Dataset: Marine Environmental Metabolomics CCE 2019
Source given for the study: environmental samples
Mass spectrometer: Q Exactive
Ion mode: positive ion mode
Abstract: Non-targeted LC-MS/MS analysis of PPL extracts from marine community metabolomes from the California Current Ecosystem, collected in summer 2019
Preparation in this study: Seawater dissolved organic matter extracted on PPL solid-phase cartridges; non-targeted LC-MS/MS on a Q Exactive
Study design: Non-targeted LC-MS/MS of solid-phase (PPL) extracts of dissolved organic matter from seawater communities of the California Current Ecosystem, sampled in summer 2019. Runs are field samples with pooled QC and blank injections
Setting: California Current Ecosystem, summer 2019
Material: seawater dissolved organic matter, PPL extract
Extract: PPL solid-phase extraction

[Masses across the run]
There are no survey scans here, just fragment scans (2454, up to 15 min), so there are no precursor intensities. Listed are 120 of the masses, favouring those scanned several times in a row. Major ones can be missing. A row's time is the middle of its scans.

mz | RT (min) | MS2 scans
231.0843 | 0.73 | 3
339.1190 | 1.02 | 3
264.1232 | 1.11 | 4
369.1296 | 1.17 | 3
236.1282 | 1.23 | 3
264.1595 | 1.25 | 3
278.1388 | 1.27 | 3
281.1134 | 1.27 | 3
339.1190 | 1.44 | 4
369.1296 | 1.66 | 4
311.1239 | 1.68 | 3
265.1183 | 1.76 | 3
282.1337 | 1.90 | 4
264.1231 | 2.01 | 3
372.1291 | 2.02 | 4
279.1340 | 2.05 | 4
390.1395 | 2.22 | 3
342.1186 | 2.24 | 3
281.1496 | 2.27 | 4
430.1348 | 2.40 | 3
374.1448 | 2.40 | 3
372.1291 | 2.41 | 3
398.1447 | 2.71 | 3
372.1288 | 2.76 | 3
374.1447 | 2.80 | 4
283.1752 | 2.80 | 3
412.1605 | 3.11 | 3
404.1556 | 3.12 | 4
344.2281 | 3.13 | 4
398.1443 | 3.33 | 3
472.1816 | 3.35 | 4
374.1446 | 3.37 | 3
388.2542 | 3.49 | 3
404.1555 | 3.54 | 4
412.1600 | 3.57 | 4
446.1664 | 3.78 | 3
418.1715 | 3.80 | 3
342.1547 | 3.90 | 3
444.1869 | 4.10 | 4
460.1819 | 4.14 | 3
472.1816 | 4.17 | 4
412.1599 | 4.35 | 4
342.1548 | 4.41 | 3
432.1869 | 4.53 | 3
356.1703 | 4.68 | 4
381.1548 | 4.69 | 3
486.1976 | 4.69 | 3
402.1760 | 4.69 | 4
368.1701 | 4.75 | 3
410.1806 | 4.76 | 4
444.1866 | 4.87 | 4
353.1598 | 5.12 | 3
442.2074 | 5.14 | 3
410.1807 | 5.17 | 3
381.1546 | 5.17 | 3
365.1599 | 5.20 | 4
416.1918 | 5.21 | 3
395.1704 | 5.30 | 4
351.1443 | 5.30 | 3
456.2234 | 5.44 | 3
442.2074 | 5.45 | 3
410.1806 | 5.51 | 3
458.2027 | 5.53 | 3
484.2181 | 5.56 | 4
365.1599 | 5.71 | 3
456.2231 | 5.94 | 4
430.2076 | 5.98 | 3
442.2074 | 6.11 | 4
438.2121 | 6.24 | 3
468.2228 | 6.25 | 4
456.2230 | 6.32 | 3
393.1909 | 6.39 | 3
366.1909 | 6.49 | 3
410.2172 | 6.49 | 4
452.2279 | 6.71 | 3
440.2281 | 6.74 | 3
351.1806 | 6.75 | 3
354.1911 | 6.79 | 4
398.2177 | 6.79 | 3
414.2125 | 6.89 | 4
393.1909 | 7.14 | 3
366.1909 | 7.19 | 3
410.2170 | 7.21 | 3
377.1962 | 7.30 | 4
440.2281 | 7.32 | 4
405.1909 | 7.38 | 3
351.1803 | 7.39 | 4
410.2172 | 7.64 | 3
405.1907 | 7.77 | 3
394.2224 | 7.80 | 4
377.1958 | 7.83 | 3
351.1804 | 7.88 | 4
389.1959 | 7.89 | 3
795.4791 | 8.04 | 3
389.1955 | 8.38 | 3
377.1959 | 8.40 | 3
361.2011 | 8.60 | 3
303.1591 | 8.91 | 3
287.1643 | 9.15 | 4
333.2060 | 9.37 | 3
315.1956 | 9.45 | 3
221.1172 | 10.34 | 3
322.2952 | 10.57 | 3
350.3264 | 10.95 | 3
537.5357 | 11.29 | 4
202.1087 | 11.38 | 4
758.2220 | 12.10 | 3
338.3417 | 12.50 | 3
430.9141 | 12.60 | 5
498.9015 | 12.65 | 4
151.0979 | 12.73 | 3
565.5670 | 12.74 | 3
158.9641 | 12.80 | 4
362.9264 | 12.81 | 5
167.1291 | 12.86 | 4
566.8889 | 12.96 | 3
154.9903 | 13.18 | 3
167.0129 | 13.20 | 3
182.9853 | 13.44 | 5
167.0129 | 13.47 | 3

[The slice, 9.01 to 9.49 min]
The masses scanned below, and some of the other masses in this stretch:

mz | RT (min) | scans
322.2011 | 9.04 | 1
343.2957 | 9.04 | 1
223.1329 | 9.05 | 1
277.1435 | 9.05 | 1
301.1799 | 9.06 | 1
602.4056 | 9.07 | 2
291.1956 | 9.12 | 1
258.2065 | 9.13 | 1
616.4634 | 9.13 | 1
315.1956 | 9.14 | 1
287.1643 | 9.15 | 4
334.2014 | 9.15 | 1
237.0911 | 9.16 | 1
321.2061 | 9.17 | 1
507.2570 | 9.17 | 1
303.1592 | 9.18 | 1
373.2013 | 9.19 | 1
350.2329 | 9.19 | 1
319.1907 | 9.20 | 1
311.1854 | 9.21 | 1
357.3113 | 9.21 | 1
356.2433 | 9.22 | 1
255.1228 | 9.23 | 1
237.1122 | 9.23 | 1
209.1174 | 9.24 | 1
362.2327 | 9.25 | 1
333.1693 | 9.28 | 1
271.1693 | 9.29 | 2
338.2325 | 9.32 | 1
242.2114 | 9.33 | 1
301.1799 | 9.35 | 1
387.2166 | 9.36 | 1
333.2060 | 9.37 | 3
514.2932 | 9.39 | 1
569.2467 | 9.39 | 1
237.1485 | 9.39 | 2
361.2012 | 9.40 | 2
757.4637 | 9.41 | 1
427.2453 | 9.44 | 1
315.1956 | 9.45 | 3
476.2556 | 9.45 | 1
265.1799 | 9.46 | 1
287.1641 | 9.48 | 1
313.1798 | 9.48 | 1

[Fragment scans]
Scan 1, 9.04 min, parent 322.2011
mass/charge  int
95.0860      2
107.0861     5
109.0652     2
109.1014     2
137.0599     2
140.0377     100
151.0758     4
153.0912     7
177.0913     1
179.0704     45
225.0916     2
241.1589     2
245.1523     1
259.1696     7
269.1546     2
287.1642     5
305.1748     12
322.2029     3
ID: Ion C18H28NO4+, likely [M+NH4]+ of C18H24O4; structure open. Much of the strong signal is not assigned to this ion.

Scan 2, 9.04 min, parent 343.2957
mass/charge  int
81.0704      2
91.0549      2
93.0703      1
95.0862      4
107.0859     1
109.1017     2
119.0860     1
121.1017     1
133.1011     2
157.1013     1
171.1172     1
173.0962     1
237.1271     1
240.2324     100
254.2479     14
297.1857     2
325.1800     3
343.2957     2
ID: Ion formula C19H39N2O3+; adduct and structure open.
Peak assignments:
343.2957: precursor
254.2479: C16H32NO+ (C3H7NO2 lost)
240.2324: C15H30NO+

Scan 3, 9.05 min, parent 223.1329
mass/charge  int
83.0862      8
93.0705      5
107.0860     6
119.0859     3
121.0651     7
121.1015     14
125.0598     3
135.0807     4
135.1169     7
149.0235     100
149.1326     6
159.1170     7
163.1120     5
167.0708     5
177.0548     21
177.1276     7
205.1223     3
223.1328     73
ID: Ion C13H19O3+, likely [M+H]+ of C13H18O3; structure open. Much of the strong signal is not assigned to this ion.

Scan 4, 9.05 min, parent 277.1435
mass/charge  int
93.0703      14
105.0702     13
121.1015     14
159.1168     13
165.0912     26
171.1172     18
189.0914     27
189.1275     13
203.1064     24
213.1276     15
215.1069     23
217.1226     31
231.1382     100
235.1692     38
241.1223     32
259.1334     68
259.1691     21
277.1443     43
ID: Ion C16H21O4+, likely [M+H]+ of C16H20O4; structure open.
Peak assignments:
277.1443: precursor
259.1334: C16H19O3+ (H2O lost)
241.1223: C16H17O2+ (2 H2O lost)
231.1382: C15H19O2+ (CH2O2 lost)
217.1226: C14H17O2+ (C2H4O2 lost)
215.1069: C14H15O2+ (C2H6O2 lost)
213.1276: C15H17O+ (CH2O2 + H2O lost)
203.1064: C13H15O2+ (C3H6O2 lost)
189.1275: C13H17O+ (C3H4O3 lost)
189.0914: C12H13O2+ (C4H8O2 lost)
171.1172: C13H15+
165.0912: C10H13O2+
159.1168: C12H15+
121.1015: C9H13+
105.0702: C8H9+
93.0703: C7H9+
Ranked candidates:
0.21 CC1=C(C)C(=O)C(CCC2(C)CCC(=O)O2)=C(C)C1=O as [M+H]+
0.16 CC(=CCC1=C(C)C(=O)C(C)=C(C)C1=O)CCC(=O)O as [M+H]+
0.07 Tocopheronic acid, CC1=C(C)C(=O)C(CCC(C)(O)CCC(=O)O)=C(C)C1=O as [M+H-H2O]+
0.56 none of these

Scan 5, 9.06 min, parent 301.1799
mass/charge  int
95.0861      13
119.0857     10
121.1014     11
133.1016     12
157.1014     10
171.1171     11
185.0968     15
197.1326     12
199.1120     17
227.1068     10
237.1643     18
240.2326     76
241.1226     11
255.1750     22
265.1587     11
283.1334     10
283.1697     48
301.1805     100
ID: Ion formula C19H25O3+; adduct and structure open.
Peak assignments:
301.1805: precursor
283.1697: C19H23O2+ (H2O lost)
265.1587: C19H21O+ (2 H2O lost)
255.1750: C18H23O+ (CH2O2 lost)
241.1226: C16H17O2+ (C3H8O lost)
237.1643: C18H21+ (CH2O2 + H2O lost)
227.1068: C15H15O2+ (C4H10O lost)
199.1120: C14H15O+
197.1326: C15H17+
185.0968: C13H13O+
171.1171: C13H15+
157.1014: C12H13+
133.1016: C10H13+
121.1014: C9H13+
119.0857: C9H11+
95.0861: C7H11+

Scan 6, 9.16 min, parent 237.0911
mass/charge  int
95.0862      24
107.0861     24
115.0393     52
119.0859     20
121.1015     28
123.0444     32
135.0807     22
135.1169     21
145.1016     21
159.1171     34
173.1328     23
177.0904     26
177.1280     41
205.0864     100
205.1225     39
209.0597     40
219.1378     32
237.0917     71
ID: Ion formula probably C16H13O2+. This spectrum alone may not be enough to confirm it.

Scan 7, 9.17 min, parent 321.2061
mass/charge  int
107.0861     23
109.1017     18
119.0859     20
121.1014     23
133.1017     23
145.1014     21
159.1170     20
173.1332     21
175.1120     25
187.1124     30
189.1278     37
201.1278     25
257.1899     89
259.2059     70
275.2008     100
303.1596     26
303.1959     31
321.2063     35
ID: Ion C19H29O4+, likely [M+H]+ of C19H28O4; structure open.
Peak assignments:
321.2063: precursor
303.1959: C19H27O3+ (H2O lost)
275.2008: C18H27O2+ (CH2O2 lost)
259.2059: C18H27O+ (CH2O3 lost)
201.1278: C14H17O+
189.1278: C13H17O+
187.1124: C13H15O+
175.1120: C12H15O+
173.1332: C13H17+
159.1170: C12H15+
133.1017: C10H13+
121.1014: C9H13+
119.0859: C9H11+
109.1017: C8H13+
107.0861: C8H11+

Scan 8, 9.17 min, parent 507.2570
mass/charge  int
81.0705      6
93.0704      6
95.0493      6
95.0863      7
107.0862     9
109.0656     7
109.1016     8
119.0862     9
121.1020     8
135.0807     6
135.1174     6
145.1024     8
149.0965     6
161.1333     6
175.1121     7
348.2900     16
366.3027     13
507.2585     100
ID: Ion formula C25H40NaO9+; adduct and structure open. Another ion of the same compound would help confirm this.
Peak assignments:
507.2585: precursor
175.1121: C12H15O+
161.1333: C12H17+
149.0965: C10H13O+
135.1174: C10H15+
135.0807: C9H11O+
121.1020: C9H13+
119.0862: C9H11+
109.1016: C8H13+
109.0656: C7H9O+
107.0862: C8H11+
95.0863: C7H11+
95.0493: C6H7O+
93.0704: C7H9+
81.0705: C6H9+

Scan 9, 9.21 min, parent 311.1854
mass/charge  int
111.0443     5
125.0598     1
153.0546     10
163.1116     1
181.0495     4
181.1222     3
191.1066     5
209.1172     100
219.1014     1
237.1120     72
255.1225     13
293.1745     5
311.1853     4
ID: Ion formula probably C17H27O5+.
Peak assignments:
311.1853: precursor
209.1172: C12H17O3+
191.1066: C12H15O2+
181.0495: C9H9O4+
153.0546: C8H9O3+
111.0443: C6H7O2+

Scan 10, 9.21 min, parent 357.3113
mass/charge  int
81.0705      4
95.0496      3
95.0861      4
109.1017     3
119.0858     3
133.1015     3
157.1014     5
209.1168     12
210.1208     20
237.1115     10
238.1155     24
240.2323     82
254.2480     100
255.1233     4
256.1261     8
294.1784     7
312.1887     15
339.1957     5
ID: Ion C20H41N2O3+, likely [M+H]+ of C20H40N2O3; structure open. Likely class: Carboxylic acids and derivatives.
Peak assignments:
254.2480: C16H32NO+
240.2323: C15H30NO+
157.1014: C12H13+
95.0861: C7H11+
81.0705: C6H9+

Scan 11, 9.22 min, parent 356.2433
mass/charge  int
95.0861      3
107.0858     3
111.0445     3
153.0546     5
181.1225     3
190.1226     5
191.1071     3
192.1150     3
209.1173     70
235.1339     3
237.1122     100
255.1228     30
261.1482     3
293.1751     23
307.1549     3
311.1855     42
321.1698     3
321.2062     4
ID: Ion C19H34NO5+, likely [M+NH4]+ of C19H30O5; structure open.

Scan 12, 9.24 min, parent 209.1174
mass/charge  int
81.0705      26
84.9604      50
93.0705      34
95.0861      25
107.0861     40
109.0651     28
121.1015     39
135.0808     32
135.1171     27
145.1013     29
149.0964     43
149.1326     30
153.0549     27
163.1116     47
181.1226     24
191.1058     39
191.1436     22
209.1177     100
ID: Ion formula C12H17O3+; adduct and structure open.
Peak assignments:
209.1177: precursor
181.1226: C11H17O2+ (CO lost)
163.1116: C11H15O+ (CH2O2 lost)
153.0549: C8H9O3+ (C4H8 lost)
149.0964: C10H13O+ (C2H4O2 lost)
135.1171: C10H15+ (C2H2O3 lost)
135.0808: C9H11O+ (C3H6O2 lost)
121.1015: C9H13+ (C3H4O3 lost)
109.0651: C7H9O+
107.0861: C8H11+
95.0861: C7H11+
93.0705: C7H9+
81.0705: C6H9+

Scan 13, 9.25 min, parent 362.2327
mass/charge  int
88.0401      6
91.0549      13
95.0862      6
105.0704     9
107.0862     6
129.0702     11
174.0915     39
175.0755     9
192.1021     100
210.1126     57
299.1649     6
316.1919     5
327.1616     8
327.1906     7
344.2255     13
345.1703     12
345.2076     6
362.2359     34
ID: Ion formula C21H32NO4+; adduct and structure open.
Peak assignments:
362.2359: precursor
345.2076: C21H29O4+ (NH3 lost)
316.1919: C19H26NO3+ (C2H6O lost)
299.1649: C19H23O3+
210.1126: C11H16NO3+
192.1021: C11H14NO2+
175.0755: C11H11O2+
174.0915: C11H12NO+
129.0702: C10H9+
107.0862: C8H11+
105.0704: C8H9+
95.0862: C7H11+
91.0549: C7H7+
88.0401: C3H6NO2+

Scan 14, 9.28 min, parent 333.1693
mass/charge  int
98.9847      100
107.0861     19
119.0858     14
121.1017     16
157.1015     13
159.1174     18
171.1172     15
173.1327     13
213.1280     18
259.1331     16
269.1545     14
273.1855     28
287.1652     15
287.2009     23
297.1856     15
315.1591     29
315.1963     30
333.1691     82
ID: Ion formula C19H25O5+; adduct and structure open. A better scan would help confirm this.
Peak assignments:
333.1691: precursor
287.1652: C18H23O3+ (CH2O2 lost)
269.1545: C18H21O2+ (CH2O2 + H2O lost)
259.1331: C16H19O3+ (C3H6O2 lost)
213.1280: C15H17O+
173.1327: C13H17+
171.1172: C13H15+
159.1174: C12H15+
157.1015: C12H13+
121.1017: C9H13+
119.0858: C9H11+
107.0861: C8H11+

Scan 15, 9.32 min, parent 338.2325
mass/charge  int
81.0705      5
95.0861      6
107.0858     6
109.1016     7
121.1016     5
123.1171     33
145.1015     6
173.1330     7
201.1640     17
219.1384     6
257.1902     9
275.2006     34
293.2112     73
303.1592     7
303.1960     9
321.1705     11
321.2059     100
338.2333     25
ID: Ion C19H32NO4+, likely [M+NH4]+ of C19H28O4; structure open.

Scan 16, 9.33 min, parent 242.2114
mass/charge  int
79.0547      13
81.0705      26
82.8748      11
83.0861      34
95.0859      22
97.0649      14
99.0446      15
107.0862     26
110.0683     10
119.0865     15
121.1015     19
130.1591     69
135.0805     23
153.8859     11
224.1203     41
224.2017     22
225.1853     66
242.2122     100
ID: Likely the lipid NAE 12:1 (C14H27NO2, [M+H]+).
Peak assignments:
242.2122: precursor
225.1853: C14H25O2+ (NH3 lost)
224.2017: C14H26NO+ (H2O lost)
130.1591: C8H20N+
121.1015: C9H13+
119.0865: C9H11+
107.0862: C8H11+
99.0446: C5H7O2+
97.0649: C6H9O+
95.0859: C7H11+
83.0861: C6H11+
81.0705: C6H9+
79.0547: C6H7+

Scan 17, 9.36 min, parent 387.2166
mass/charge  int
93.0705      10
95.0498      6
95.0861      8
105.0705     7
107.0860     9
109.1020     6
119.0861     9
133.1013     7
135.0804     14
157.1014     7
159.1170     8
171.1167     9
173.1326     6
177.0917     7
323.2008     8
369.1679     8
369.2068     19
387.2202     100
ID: Ion formula C23H31O5+; adduct and structure open.
Peak assignments:
387.2202: precursor
369.2068: C23H29O4+ (H2O lost)
323.2008: C22H27O2+ (CH2O2 + H2O lost)
177.0917: C11H13O2+
173.1326: C13H17+
171.1167: C13H15+
159.1170: C12H15+
157.1014: C12H13+
135.0804: C9H11O+
133.1013: C10H13+
119.0861: C9H11+
109.1020: C8H13+
107.0860: C8H11+
105.0705: C8H9+
95.0861: C7H11+
95.0498: C6H7O+
93.0705: C7H9+

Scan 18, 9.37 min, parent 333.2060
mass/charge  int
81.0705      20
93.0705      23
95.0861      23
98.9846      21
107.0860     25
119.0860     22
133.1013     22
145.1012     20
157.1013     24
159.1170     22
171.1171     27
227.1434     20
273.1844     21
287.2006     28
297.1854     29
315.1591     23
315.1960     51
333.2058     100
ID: Ion formula C20H29O4+; adduct and structure open.
Peak assignments:
333.2058: precursor
315.1960: C20H27O3+ (H2O lost)
297.1854: C20H25O2+ (2 H2O lost)
227.1434: C16H19O+
171.1171: C13H15+
159.1170: C12H15+
157.1013: C12H13+
133.1013: C10H13+
119.0860: C9H11+
107.0860: C8H11+
95.0861: C7H11+
93.0705: C7H9+
81.0705: C6H9+

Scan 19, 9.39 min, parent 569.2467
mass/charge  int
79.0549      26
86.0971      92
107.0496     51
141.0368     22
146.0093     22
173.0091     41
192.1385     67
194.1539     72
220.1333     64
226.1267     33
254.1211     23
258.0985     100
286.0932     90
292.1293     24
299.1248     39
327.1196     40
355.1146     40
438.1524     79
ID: Ion C26H41N4O6S2+, likely [M+H]+ of C26H40N4O6S2; structure open.
Peak assignments:
438.1524: C20H28N3O4S2+
286.0932: C13H20NO2S2+
254.1211: C13H20NO2S+
226.1267: C12H20NOS+
220.1333: C13H18NO2+
194.1539: C12H20NO+
192.1385: C12H18NO+
141.0368: C7H9OS+
107.0496: C7H7O+
86.0971: C5H12N+
79.0549: C6H7+

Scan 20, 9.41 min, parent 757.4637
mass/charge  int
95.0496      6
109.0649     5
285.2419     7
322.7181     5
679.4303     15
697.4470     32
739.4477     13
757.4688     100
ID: Ion C42H65N2O10+, likely [M+H]+ of C42H64N2O10; structure open. A better scan would help confirm this.
Peak assignments:
757.4688: precursor
697.4470: C40H61N2O8+ (C2H4O2 lost)
679.4303: C37H61NO10+•
109.0649: C7H9O+
95.0496: C6H7O+

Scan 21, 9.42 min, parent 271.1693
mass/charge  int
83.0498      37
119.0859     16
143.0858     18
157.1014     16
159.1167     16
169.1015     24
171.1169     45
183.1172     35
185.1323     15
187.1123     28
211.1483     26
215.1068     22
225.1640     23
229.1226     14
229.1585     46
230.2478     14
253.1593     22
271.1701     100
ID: Ion formula C18H23O2+; adduct and structure open.
Peak assignments:
271.1701: precursor
253.1593: C18H21O+ (H2O lost)
229.1226: C15H17O2+ (C3H6 lost)
225.1640: C17H21+ (CH2O2 lost)
215.1068: C14H15O2+ (C4H8 lost)
211.1483: C16H19+ (C2H4O2 lost)
187.1123: C13H15O+ (C5H8O lost)
185.1323: C14H17+ (C4H6O2 lost)
183.1172: C14H15+ (C4H8O2 lost)
171.1169: C13H15+
169.1015: C13H13+
159.1167: C12H15+
157.1014: C12H13+
143.0858: C11H11+
119.0859: C9H11+
83.0498: C5H7O+

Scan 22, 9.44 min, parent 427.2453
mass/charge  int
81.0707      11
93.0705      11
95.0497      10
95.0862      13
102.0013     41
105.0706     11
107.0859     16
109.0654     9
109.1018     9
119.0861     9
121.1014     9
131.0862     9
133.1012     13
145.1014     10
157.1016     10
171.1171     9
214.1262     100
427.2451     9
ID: Ion formula probably C24H36NaO5+. This spectrum alone may not be enough to confirm it. Much of the strong signal is not assigned to this ion.

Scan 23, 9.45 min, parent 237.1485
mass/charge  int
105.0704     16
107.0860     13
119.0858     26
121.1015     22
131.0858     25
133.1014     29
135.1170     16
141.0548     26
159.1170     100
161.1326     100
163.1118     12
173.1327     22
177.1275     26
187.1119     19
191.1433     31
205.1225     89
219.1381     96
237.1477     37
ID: Ion C14H21O3+, likely [M+H]+ of C14H20O3; structure open.
Peak assignments:
237.1477: precursor
219.1381: C14H19O2+ (H2O lost)
205.1225: C13H17O2+ (CH4O lost)
191.1433: C13H19O+ (CH2O2 lost)
187.1119: C13H15O+
177.1275: C12H17O+ (C2H4O2 lost)
173.1327: C13H17+ (CH2O2 + H2O lost)
163.1118: C11H15O+ (C3H6O2 lost)
161.1326: C12H17+ (C2H4O3 lost)
159.1170: C12H15+ (C2H6O3 lost)
141.0548: C7H9O3+ (C7H12 lost)
135.1170: C10H15+
133.1014: C10H13+
131.0858: C10H11+
121.1015: C9H13+
119.0858: C9H11+
107.0860: C8H11+
105.0704: C8H9+

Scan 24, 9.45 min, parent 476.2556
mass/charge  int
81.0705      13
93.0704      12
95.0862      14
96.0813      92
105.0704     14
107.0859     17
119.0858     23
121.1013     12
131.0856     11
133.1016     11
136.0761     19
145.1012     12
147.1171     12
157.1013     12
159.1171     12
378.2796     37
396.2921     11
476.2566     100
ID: Mass differences fit H3PO4 to 378.2796. Fragments with one fitting formula: 159.1171 C12H15+, 157.1013 C12H13+, 147.1171 C11H15+, 136.0761 C8H10NO+, 133.1016 C10H13+, 131.0856 C10H11+, 121.1013 C9H13+, 119.0858 C9H11+, 107.0859 C8H11+, 105.0704 C8H9+, 96.0813 C6H10N+, 95.0862 C7H11+, 93.0704 C7H9+, 81.0705 C6H9+. Ranked ion formulas (unconfirmed): C26H39NO5P+, score 0.15.

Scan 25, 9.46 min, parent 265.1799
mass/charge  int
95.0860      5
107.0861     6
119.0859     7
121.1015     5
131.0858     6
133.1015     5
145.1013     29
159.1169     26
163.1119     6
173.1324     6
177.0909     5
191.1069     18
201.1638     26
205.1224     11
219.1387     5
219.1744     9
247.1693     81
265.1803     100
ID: Ion C16H25O3+, likely [M+H]+ of C16H24O3; structure open.
Peak assignments:
265.1803: precursor
247.1693: C16H23O2+ (H2O lost)
219.1744: C15H23O+ (CH2O2 lost)
219.1387: C14H19O2+ (C2H6O lost)
205.1224: C13H17O2+ (C3H8O lost)
201.1638: C15H21+ (CH2O2 + H2O lost)
191.1069: C12H15O2+ (C4H10O lost)
177.0909: C11H13O2+ (C5H12O lost)
173.1324: C13H17+ (C3H8O3 lost)
163.1119: C11H15O+
159.1169: C12H15+
133.1015: C10H13+
131.0858: C10H11+
121.1015: C9H13+
119.0859: C9H11+
107.0861: C8H11+
95.0860: C7H11+

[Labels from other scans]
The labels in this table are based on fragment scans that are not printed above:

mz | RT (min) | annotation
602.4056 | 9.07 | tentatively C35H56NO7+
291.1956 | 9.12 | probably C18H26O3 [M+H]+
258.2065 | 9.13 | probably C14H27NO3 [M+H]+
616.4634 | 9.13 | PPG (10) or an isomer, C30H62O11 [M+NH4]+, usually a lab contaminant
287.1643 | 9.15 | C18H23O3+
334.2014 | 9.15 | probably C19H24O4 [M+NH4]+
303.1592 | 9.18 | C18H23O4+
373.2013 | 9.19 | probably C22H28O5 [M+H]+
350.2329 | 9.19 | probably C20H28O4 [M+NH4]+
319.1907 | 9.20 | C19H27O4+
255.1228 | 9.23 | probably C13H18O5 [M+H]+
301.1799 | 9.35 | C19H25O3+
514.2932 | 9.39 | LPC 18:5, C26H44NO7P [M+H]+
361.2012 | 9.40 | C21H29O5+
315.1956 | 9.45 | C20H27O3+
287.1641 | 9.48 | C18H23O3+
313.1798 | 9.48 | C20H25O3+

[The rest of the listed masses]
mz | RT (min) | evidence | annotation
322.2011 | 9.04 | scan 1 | probably C18H24O4 [M+NH4]+ (the spectrum may be mixed)
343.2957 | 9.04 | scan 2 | C19H39N2O3+
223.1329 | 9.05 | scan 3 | probably C13H18O3 [M+H]+ (the spectrum may be mixed)
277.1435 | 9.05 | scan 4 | probably C16H20O4 [M+H]+
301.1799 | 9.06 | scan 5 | C19H25O3+
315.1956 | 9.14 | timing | probably [M+H-H2O]+ of the molecule that gives 350.2329 (C20H28O4)
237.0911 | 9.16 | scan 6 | tentatively C16H13O2+
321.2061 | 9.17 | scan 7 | probably C19H28O4 [M+H]+
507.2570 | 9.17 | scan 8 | probably C25H40NaO9+
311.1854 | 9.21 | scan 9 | tentatively C17H27O5+
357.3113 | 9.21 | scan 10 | probably C20H40N2O3 [M+H]+
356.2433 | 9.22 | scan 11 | probably C19H30O5 [M+NH4]+
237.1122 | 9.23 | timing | probably [M+H-H2O]+ of the molecule that gives 255.1228 (C13H18O5)
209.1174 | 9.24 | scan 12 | C12H17O3+
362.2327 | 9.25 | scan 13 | C21H32NO4+
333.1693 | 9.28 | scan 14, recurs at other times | probably C19H25O5+ (perhaps background, or a peak's tail)
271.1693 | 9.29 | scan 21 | C18H23O2+
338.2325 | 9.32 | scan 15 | probably C19H28O4 [M+NH4]+
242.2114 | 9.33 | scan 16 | likely NAE 12:1, C14H27NO2 [M+H]+
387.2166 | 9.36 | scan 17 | C23H31O5+
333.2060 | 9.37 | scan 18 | C20H29O4+
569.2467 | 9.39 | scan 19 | probably C26H40N4O6S2 [M+H]+
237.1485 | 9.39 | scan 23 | probably C14H20O3 [M+H]+
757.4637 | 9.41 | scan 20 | probably C42H64N2O10 [M+H]+
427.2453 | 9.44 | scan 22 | tentatively C24H36NaO5+ (the spectrum may be mixed)
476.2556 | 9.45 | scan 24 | unlabelled
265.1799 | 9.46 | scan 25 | probably C16H24O3 [M+H]+

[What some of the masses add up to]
- At 9.19 min, 2 masses probably come from one molecule, C20H28O4: 350.2329 [M+NH4]+ and 315.1956 [M+H-H2O]+.
- At 9.23 min, 2 masses probably come from one molecule, C13H18O5: 255.1228 [M+H]+ and 237.1122 [M+H-H2O]+.